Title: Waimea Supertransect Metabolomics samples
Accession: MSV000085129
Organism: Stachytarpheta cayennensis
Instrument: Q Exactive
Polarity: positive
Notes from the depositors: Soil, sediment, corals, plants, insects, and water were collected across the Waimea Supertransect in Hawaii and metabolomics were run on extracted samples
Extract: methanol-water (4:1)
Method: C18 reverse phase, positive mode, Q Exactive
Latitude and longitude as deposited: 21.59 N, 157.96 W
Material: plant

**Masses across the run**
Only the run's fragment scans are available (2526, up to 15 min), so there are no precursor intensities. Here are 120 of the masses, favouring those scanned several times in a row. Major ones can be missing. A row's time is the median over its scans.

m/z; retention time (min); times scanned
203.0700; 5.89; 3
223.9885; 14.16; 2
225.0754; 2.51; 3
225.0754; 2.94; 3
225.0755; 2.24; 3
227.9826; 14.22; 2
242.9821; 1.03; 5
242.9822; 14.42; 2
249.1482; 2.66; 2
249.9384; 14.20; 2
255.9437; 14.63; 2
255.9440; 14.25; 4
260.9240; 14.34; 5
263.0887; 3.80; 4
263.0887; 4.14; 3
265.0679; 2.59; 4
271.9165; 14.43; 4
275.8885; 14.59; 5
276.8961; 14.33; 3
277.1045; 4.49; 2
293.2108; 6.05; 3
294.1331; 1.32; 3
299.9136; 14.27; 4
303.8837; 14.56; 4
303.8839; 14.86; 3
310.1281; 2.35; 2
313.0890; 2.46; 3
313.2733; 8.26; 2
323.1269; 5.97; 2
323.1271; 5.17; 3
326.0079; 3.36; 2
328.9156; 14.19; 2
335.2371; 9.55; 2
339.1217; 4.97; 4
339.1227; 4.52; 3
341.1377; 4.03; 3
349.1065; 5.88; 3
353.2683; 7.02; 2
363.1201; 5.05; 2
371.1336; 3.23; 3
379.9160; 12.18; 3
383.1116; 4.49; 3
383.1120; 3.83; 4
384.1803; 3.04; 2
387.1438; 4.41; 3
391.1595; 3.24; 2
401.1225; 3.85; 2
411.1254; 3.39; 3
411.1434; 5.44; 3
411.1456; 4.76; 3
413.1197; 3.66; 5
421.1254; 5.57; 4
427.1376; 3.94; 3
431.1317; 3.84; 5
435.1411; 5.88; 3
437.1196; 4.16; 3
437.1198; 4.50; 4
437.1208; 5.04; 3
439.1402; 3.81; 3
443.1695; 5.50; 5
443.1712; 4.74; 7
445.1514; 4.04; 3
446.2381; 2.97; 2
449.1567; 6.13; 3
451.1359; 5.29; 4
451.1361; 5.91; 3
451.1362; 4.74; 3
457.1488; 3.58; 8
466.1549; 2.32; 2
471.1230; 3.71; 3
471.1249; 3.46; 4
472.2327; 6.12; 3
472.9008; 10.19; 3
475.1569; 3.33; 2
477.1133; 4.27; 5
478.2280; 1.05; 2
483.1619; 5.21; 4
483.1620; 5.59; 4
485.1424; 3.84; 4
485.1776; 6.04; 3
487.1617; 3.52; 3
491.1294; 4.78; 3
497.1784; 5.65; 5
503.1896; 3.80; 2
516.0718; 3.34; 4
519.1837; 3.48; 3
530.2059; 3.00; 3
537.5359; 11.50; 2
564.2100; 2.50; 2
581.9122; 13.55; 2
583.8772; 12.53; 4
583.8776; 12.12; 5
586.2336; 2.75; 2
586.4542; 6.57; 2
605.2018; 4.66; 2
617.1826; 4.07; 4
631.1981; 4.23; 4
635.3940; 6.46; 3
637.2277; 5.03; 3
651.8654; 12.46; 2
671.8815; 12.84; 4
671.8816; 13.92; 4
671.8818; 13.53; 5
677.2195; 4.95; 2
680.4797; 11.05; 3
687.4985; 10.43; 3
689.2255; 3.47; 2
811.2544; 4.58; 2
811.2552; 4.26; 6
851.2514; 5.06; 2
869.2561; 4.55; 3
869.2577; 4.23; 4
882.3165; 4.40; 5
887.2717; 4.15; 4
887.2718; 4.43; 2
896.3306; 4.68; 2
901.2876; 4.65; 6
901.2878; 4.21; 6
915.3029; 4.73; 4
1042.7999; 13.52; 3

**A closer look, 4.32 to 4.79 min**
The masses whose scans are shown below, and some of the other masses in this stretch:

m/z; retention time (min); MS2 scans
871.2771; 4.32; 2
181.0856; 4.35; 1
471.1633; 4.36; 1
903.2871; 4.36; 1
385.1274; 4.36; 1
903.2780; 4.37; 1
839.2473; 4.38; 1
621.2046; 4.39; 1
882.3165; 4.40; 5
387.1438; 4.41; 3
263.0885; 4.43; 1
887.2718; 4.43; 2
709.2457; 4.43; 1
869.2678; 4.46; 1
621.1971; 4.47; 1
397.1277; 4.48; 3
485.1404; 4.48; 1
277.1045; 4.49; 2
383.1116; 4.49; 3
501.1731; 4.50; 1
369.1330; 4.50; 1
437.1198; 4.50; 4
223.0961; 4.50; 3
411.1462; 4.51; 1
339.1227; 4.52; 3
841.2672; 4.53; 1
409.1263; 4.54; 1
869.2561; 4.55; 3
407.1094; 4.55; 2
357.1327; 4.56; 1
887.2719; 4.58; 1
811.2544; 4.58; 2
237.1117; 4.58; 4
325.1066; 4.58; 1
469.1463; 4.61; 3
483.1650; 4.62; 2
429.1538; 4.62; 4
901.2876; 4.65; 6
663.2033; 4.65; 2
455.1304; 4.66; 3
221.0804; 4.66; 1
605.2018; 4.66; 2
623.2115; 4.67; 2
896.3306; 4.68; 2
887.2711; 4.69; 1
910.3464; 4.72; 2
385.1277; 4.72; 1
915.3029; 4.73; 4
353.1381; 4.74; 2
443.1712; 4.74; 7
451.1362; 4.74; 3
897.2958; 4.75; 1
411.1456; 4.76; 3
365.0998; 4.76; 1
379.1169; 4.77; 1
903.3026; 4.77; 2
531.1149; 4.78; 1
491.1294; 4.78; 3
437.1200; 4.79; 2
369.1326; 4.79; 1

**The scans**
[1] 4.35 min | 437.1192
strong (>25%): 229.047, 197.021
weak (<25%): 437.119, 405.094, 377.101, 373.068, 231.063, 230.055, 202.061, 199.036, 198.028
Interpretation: Likely formula C22H22O8 ([M+Na]+, ion C22H22NaO8+). (p = 0.92).
Peak assignments: 197.021 C10H6NaO3+; 198.028 C10H7NaO3+•; 199.036 C10H8NaO3+; 229.047 C11H10NaO4+; 231.063 C11H12NaO4+; 377.101 C20H18NaO6+; 437.119 C22H22NaO8+ precursor

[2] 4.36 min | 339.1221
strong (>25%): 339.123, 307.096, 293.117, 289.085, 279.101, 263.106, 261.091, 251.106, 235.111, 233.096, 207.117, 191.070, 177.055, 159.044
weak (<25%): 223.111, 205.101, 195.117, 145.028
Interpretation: The ion is C20H19O5+. (p = 0.99).
Peak assignments: 145.028 C9H5O2+; 159.044 C10H7O2+; 177.055 C10H9O3+; 191.070 C11H11O3+; 195.117 C15H15+; 205.101 C16H13+; 207.117 C16H15+; 223.111 C16H15O+; 233.096 C17H13O+; 235.111 C17H15O+; 251.106 C17H15O2+; 261.091 C18H13O2+; 263.106 C18H15O2+; 279.101 C18H15O3+; 289.085 C19H13O3+; 293.117 C19H17O3+; 307.096 C19H15O4+; 339.123 C20H19O5+ precursor

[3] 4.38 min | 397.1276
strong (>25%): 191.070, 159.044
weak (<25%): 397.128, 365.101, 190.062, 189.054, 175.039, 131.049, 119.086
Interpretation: The ion is C22H21O7+. (p = 0.99).
Peak assignments: 131.049 C9H7O+; 159.044 C10H7O2+; 175.039 C10H7O3+; 189.054 C11H9O3+; 190.062 C11H10O3+•; 191.070 C11H11O3+; 365.101 C21H17O6+; 397.128 C22H21O7+ precursor

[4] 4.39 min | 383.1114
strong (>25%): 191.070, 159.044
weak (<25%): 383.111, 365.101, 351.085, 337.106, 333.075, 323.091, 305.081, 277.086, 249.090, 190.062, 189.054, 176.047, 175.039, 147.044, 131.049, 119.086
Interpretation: The ion is C21H19O7+. (p = 1.00).
Peak assignments: 131.049 C9H7O+; 159.044 C10H7O2+; 175.039 C10H7O3+; 176.047 C10H8O3+•; 189.054 C11H9O3+; 191.070 C11H11O3+; 277.086 C18H13O3+; 305.081 C19H13O4+; 323.091 C19H15O5+; 333.075 C20H13O5+; 365.101 C21H17O6+; 383.111 C21H19O7+ precursor

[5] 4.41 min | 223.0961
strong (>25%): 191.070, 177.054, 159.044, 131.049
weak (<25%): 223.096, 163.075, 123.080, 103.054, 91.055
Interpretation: The ion is C12H15O4+. (p = 1.00).
Peak assignments: 91.055 C7H7+; 103.054 C8H7+; 123.080 C8H11O+; 131.049 C9H7O+; 159.044 C10H7O2+; 163.075 C10H11O2+; 177.054 C10H9O3+; 191.070 C11H11O3+; 223.096 C12H15O4+ precursor

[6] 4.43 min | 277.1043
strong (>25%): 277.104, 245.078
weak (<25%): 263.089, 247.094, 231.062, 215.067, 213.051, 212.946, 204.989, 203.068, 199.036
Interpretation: Likely formula C13H18O5 ([M+Na]+, ion C13H18NaO5+). (p = 0.96). Class: Prenol lipids.
Structure candidates for C13H18O5 [M+Na]+, most likely first: 0.38 CCOC1OC=C(C(=O)OC)C2CC=C(CO)C12; 0.04 CCOC(=O)C=CC1=CC(OC)C(O)(OC)C=C1; 0.03 C=C1CCC2(OCC)C(=O)C(OC)=C(OC)C12O; 0.55 other
Peak assignments: 203.068 C10H12NaO3+; 231.062 C11H12NaO4+; 245.078 C12H14NaO4+; 247.094 C12H16NaO4+; 263.089 C12H16NaO5+; 277.104 C13H18NaO5+ precursor

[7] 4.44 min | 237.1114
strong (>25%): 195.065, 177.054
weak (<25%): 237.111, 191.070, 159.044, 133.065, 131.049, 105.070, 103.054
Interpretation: Likely formula C13H16O4 ([M+H]+, ion C13H17O4+). (p = 0.90).
Peak assignments: 105.070 C8H9+; 131.049 C9H7O+; 133.065 C9H9O+; 159.044 C10H7O2+; 177.054 C10H9O3+; 191.070 C11H11O3+; 195.065 C10H11O4+; 237.111 C13H17O4+ precursor

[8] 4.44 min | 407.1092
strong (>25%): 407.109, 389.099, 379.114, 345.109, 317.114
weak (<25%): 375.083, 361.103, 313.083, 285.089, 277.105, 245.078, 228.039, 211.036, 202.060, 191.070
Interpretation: The ion is C21H20NaO7+. Another ion of the same compound would help confirm this. (p = 0.91).
Peak assignments: 191.070 C11H11O3+; 211.036 C11H8NaO3+; 285.089 C18H14NaO2+; 313.083 C19H14NaO3+; 345.109 C20H18NaO4+; 375.083 C20H16NaO6+; 389.099 C21H18NaO6+; 407.109 C21H20NaO7+ precursor

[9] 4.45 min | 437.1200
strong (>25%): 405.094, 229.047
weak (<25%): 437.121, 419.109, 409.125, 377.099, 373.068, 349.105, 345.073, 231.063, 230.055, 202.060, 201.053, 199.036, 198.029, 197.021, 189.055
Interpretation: Likely formula C22H22O8 ([M+Na]+, ion C22H22NaO8+). (p = 0.92).
Peak assignments: 197.021 C10H6NaO3+; 198.029 C10H7NaO3+•; 199.036 C10H8NaO3+; 229.047 C11H10NaO4+; 231.063 C11H12NaO4+; 377.099 C20H18NaO6+; 405.094 C21H18NaO7+; 409.125 C21H22NaO7+; 437.121 C22H22NaO8+ precursor

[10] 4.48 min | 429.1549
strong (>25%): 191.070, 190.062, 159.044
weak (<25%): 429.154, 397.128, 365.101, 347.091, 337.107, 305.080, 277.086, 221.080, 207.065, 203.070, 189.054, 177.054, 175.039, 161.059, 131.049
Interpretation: Reads as calcium adduct ion (CaC16H34O8Cl+). (p = 0.55)

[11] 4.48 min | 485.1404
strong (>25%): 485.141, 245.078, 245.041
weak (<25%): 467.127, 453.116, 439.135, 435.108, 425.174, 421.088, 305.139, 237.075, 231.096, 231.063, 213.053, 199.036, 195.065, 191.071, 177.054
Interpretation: Likely formula C23H26O10 ([M+Na]+, ion C23H26NaO10+). (p = 0.92).
Peak assignments: 177.054 C10H9O3+; 191.071 C11H11O3+; 195.065 C10H11O4+; 199.036 C10H8NaO3+; 213.053 C11H10NaO3+; 231.063 C11H12NaO4+; 237.075 C12H13O5+; 245.041 C11H10NaO5+; 245.078 C12H14NaO4+; 305.139 C17H21O5+; 453.116 C22H22NaO9+; 485.141 C23H26NaO10+ precursor

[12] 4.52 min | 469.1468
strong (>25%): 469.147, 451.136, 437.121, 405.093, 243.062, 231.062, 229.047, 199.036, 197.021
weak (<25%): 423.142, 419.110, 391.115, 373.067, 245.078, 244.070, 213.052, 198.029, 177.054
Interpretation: Tentative composition C23H26NaO9+. Another ion of the same compound would help confirm this. (p = 0.78).
Peak assignments: 177.054 C10H9O3+; 197.021 C10H6NaO3+; 198.029 C10H7NaO3+•; 199.036 C10H8NaO3+; 213.052 C11H10NaO3+; 229.047 C11H10NaO4+; 231.062 C11H12NaO4+; 243.062 C12H12NaO4+; 244.070 C12H13NaO4+•; 245.078 C12H14NaO4+; 391.115 C21H20NaO6+; 423.142 C22H24NaO7+; 437.121 C22H22NaO8+; 451.136 C23H24NaO8+; 469.147 C23H26NaO9+ precursor

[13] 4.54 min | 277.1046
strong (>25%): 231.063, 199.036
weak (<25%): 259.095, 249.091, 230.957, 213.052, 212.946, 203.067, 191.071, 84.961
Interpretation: Tentative composition C13H18NaO5+. A better scan would help confirm this. (p = 0.79).
Peak assignments: 203.067 C10H12NaO3+; 231.063 C11H12NaO4+; 259.095 C13H16NaO4+

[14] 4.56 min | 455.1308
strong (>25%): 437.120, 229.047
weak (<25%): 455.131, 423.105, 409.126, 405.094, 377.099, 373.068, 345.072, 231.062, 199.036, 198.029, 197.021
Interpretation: Tentative composition C22H24NaO9+. (p = 0.66).
Peak assignments: 197.021 C10H6NaO3+; 198.029 C10H7NaO3+•; 199.036 C10H8NaO3+; 229.047 C11H10NaO4+; 231.062 C11H12NaO4+; 377.099 C20H18NaO6+; 423.105 C21H20NaO8+; 437.120 C22H22NaO8+; 455.131 C22H24NaO9+ precursor

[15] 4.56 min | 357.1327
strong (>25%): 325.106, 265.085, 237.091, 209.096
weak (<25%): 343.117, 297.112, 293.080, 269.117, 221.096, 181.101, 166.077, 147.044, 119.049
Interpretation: The ion is C20H21O6+. (p = 0.94).
Peak assignments: 119.049 C8H7O+; 147.044 C9H7O2+; 181.101 C14H13+; 209.096 C15H13O+; 237.091 C16H13O2+; 265.085 C17H13O3+; 269.117 C17H17O3+; 293.080 C18H13O4+; 297.112 C18H17O4+; 325.106 C19H17O5+

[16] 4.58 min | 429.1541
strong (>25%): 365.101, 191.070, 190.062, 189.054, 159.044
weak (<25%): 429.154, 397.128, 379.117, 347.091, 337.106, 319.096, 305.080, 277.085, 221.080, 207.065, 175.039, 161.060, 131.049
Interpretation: Likely formula C23H24O8 ([M+H]+, ion C23H25O8+). (p = 0.87).
Structure candidates for C23H24O8 [M+H]+, most likely first: 0.18 COC(=O)C=Cc1ccc(OCOc2ccc(C=CC(=O)OC)cc2OC)c(OC)c1; 0.07 COC(=O)C=Cc1cc(OC)c2c(c1)C(C(=O)OC)C(c1ccc(OC)c(OC)c1)O2; 0.75 other
Peak assignments: 131.049 C9H7O+; 159.044 C10H7O2+; 161.060 C10H9O2+; 175.039 C10H7O3+; 189.054 C11H9O3+; 190.062 C11H10O3+•; 191.070 C11H11O3+; 207.065 C11H11O4+; 277.085 C18H13O3+; 337.106 C20H17O5+; 347.091 C21H15O5+; 365.101 C21H17O6+; 379.117 C22H19O6+; 397.128 C22H21O7+; 429.154 C23H25O8+ precursor

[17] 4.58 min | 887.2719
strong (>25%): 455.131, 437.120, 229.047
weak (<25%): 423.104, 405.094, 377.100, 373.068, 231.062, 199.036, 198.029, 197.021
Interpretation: Tentative composition C44H48NaO18+. (p = 0.70).
Peak assignments: 197.021 C10H6NaO3+; 199.036 C10H8NaO3+; 229.047 C11H10NaO4+; 231.062 C11H12NaO4+; 373.068 C20H14NaO6+; 377.100 C20H18NaO6+; 405.094 C21H18NaO7+; 423.104 C21H20NaO8+; 437.120 C22H22NaO8+; 455.131 C22H24NaO9+

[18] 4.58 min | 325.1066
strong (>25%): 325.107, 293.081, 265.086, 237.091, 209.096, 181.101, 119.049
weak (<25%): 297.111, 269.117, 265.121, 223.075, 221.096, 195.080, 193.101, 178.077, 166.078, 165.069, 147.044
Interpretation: The ion is C19H17O5+. (p = 0.99).
Peak assignments: 119.049 C8H7O+; 147.044 C9H7O2+; 165.069 C13H9+; 166.078 C13H10+•; 181.101 C14H13+; 193.101 C15H13+; 195.080 C14H11O+; 209.096 C15H13O+; 221.096 C16H13O+; 223.075 C15H11O2+; 237.091 C16H13O2+; 265.086 C17H13O3+; 269.117 C17H17O3+; 293.081 C18H13O4+; 325.107 C19H17O5+ precursor

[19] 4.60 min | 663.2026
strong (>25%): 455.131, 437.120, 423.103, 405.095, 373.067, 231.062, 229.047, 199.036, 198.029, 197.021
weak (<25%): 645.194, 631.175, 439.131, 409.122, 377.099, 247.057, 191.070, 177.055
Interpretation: Likely formula C33H36O13 ([M+Na]+, ion C33H36NaO13+). (p = 0.73).
Peak assignments: 177.055 C10H9O3+; 191.070 C11H11O3+; 197.021 C10H6NaO3+; 198.029 C10H7NaO3+•; 199.036 C10H8NaO3+; 229.047 C11H10NaO4+; 231.062 C11H12NaO4+; 247.057 C11H12NaO5+; 377.099 C20H18NaO6+; 405.095 C21H18NaO7+; 437.120 C22H22NaO8+; 455.131 C22H24NaO9+; 645.194 C33H34NaO12+

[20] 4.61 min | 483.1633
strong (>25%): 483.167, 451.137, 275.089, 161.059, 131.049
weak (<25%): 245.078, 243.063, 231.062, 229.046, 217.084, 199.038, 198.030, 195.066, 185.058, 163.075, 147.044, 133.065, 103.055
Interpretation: Tentative composition C24H28NaO9+. A better scan would help confirm this. (p = 0.71).
Peak assignments: 103.055 C8H7+; 131.049 C9H7O+; 133.065 C9H9O+; 147.044 C9H7O2+; 161.059 C10H9O2+; 163.075 C10H11O2+; 185.058 C10H10NaO2+; 195.066 C10H11O4+; 199.038 C10H8NaO3+; 217.084 C11H14NaO3+; 231.062 C11H12NaO4+; 243.063 C12H12NaO4+; 245.078 C12H14NaO4+; 275.089 C13H16NaO5+; 451.137 C23H24NaO8+; 483.167 C24H28NaO9+ precursor

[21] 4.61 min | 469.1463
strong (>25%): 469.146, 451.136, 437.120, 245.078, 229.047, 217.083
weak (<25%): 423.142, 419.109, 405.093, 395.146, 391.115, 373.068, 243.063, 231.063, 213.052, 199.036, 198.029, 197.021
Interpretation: Tentative composition C23H26NaO9+. Possibly formed in the source. (p = 0.79).
Peak assignments: 197.021 C10H6NaO3+; 198.029 C10H7NaO3+•; 199.036 C10H8NaO3+; 213.052 C11H10NaO3+; 217.083 C11H14NaO3+; 229.047 C11H10NaO4+; 231.063 C11H12NaO4+; 243.063 C12H12NaO4+; 245.078 C12H14NaO4+; 391.115 C21H20NaO6+; 395.146 C21H24NaO6+; 423.142 C22H24NaO7+; 437.120 C22H22NaO8+; 451.136 C23H24NaO8+; 469.146 C23H26NaO9+ precursor

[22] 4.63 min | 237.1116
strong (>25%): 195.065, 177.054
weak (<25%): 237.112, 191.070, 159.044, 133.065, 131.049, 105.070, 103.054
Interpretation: Likely formula C13H16O4 ([M+H]+, ion C13H17O4+). (p = 0.90).
Peak assignments: 105.070 C8H9+; 131.049 C9H7O+; 133.065 C9H9O+; 159.044 C10H7O2+; 177.054 C10H9O3+; 191.070 C11H11O3+; 195.065 C10H11O4+; 237.112 C13H17O4+ precursor

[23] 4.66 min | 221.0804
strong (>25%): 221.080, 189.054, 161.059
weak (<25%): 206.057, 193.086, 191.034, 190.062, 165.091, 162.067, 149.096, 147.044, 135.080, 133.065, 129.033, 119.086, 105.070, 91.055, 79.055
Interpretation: The ion is C12H13O4+. (p = 1.00).
Peak assignments: 79.055 C6H7+; 91.055 C7H7+; 105.070 C8H9+; 119.086 C9H11+; 129.033 C9H5O+; 133.065 C9H9O+; 135.080 C9H11O+; 147.044 C9H7O2+; 149.096 C10H13O+; 161.059 C10H9O2+; 162.067 C10H10O2+•; 165.091 C10H13O2+; 189.054 C11H9O3+; 191.034 C10H7O4+; 193.086 C11H13O3+; 206.057 C11H10O4+•; 221.080 C12H13O4+ precursor

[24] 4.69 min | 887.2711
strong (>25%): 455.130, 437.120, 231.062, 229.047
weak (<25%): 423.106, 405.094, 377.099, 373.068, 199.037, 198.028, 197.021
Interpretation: Tentative composition C44H48NaO18+. (p = 0.70).
Peak assignments: 197.021 C10H6NaO3+; 199.037 C10H8NaO3+; 229.047 C11H10NaO4+; 231.062 C11H12NaO4+; 373.068 C20H14NaO6+; 377.099 C20H18NaO6+; 405.094 C21H18NaO7+; 423.106 C21H20NaO8+; 437.120 C22H22NaO8+

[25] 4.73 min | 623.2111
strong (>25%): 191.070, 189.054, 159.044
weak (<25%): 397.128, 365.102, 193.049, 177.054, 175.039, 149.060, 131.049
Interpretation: Tentative composition C33H35O12+. Another ion of the same compound would help confirm this. (p = 0.69).
Peak assignments: 131.049 C9H7O+; 149.060 C9H9O2+; 159.044 C10H7O2+; 175.039 C10H7O3+; 177.054 C10H9O3+; 189.054 C11H9O3+; 191.070 C11H11O3+; 193.049 C10H9O4+; 365.102 C21H17O6+; 397.128 C22H21O7+

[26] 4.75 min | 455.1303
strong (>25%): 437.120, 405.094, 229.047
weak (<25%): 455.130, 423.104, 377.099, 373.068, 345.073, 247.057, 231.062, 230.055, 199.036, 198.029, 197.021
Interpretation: Tentative composition C22H24NaO9+. (p = 0.66).
Peak assignments: 197.021 C10H6NaO3+; 198.029 C10H7NaO3+•; 199.036 C10H8NaO3+; 229.047 C11H10NaO4+; 231.062 C11H12NaO4+; 377.099 C20H18NaO6+; 437.120 C22H22NaO8+; 455.130 C22H24NaO9+ precursor

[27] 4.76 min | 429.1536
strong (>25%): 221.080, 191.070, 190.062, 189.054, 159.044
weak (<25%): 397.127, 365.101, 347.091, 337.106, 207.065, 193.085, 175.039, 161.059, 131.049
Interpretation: Likely formula C23H24O8 ([M+H]+, ion C23H25O8+). (p = 0.88).
Structure candidates for C23H24O8 [M+H]+, most likely first: 0.18 COC(=O)C=Cc1ccc(OCOc2ccc(C=CC(=O)OC)cc2OC)c(OC)c1; 0.07 COC(=O)C=Cc1cc(OC)c2c(c1)C(C(=O)OC)C(c1ccc(OC)c(OC)c1)O2; 0.75 other
Peak assignments: 131.049 C9H7O+; 159.044 C10H7O2+; 161.059 C10H9O2+; 175.039 C10H7O3+; 189.054 C11H9O3+; 190.062 C11H10O3+•; 191.070 C11H11O3+; 193.085 C11H13O3+; 221.080 C12H13O4+

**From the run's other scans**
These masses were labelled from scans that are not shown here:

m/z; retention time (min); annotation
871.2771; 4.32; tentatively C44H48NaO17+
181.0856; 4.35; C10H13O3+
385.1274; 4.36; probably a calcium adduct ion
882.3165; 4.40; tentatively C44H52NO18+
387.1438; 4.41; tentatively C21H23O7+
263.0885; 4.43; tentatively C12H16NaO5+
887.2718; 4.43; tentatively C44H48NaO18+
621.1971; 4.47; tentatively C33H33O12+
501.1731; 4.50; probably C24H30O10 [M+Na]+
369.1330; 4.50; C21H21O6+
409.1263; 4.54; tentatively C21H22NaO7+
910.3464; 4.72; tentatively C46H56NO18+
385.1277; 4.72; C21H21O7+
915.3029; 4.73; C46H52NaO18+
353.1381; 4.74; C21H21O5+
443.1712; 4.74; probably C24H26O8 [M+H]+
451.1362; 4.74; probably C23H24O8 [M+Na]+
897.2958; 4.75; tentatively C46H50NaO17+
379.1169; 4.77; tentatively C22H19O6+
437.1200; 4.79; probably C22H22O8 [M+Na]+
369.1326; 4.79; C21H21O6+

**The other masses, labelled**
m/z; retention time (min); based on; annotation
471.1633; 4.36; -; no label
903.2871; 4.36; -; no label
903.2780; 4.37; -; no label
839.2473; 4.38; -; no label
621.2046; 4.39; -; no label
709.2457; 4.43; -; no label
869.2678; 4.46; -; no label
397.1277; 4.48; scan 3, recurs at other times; C22H21O7+ (perhaps background, or a peak's tail)
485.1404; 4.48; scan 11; probably C23H26O10 [M+Na]+
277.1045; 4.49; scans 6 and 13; probably C13H18O5 [M+Na]+
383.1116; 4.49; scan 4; C21H19O7+
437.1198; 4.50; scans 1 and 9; probably C22H22O8 [M+Na]+
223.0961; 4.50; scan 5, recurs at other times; C12H15O4+ (perhaps background, or a peak's tail)
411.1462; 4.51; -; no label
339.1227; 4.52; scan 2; C20H19O5+
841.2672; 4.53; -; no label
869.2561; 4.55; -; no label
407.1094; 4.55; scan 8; probably C21H20NaO7+
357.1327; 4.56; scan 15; C20H21O6+
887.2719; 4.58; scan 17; tentatively C44H48NaO18+
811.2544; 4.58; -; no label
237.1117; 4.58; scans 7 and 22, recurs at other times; probably C13H16O4 [M+H]+ (perhaps background, or a peak's tail)
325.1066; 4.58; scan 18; C19H17O5+
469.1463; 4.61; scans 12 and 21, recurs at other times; tentatively C23H26NaO9+ (perhaps background, or a peak's tail)
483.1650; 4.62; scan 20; tentatively C24H28NaO9+
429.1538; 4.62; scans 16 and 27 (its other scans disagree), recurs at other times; probably C23H24O8 [M+H]+ (perhaps background, or a peak's tail)
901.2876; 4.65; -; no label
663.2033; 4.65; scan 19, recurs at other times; probably C33H36O13 [M+Na]+ (perhaps background, or a peak's tail)
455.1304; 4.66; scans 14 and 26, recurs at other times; tentatively C22H24NaO9+ (perhaps background, or a peak's tail)
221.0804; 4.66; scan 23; C12H13O4+
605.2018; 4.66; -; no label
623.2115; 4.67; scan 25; tentatively C33H35O12+
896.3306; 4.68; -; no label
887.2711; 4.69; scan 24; tentatively C44H48NaO18+
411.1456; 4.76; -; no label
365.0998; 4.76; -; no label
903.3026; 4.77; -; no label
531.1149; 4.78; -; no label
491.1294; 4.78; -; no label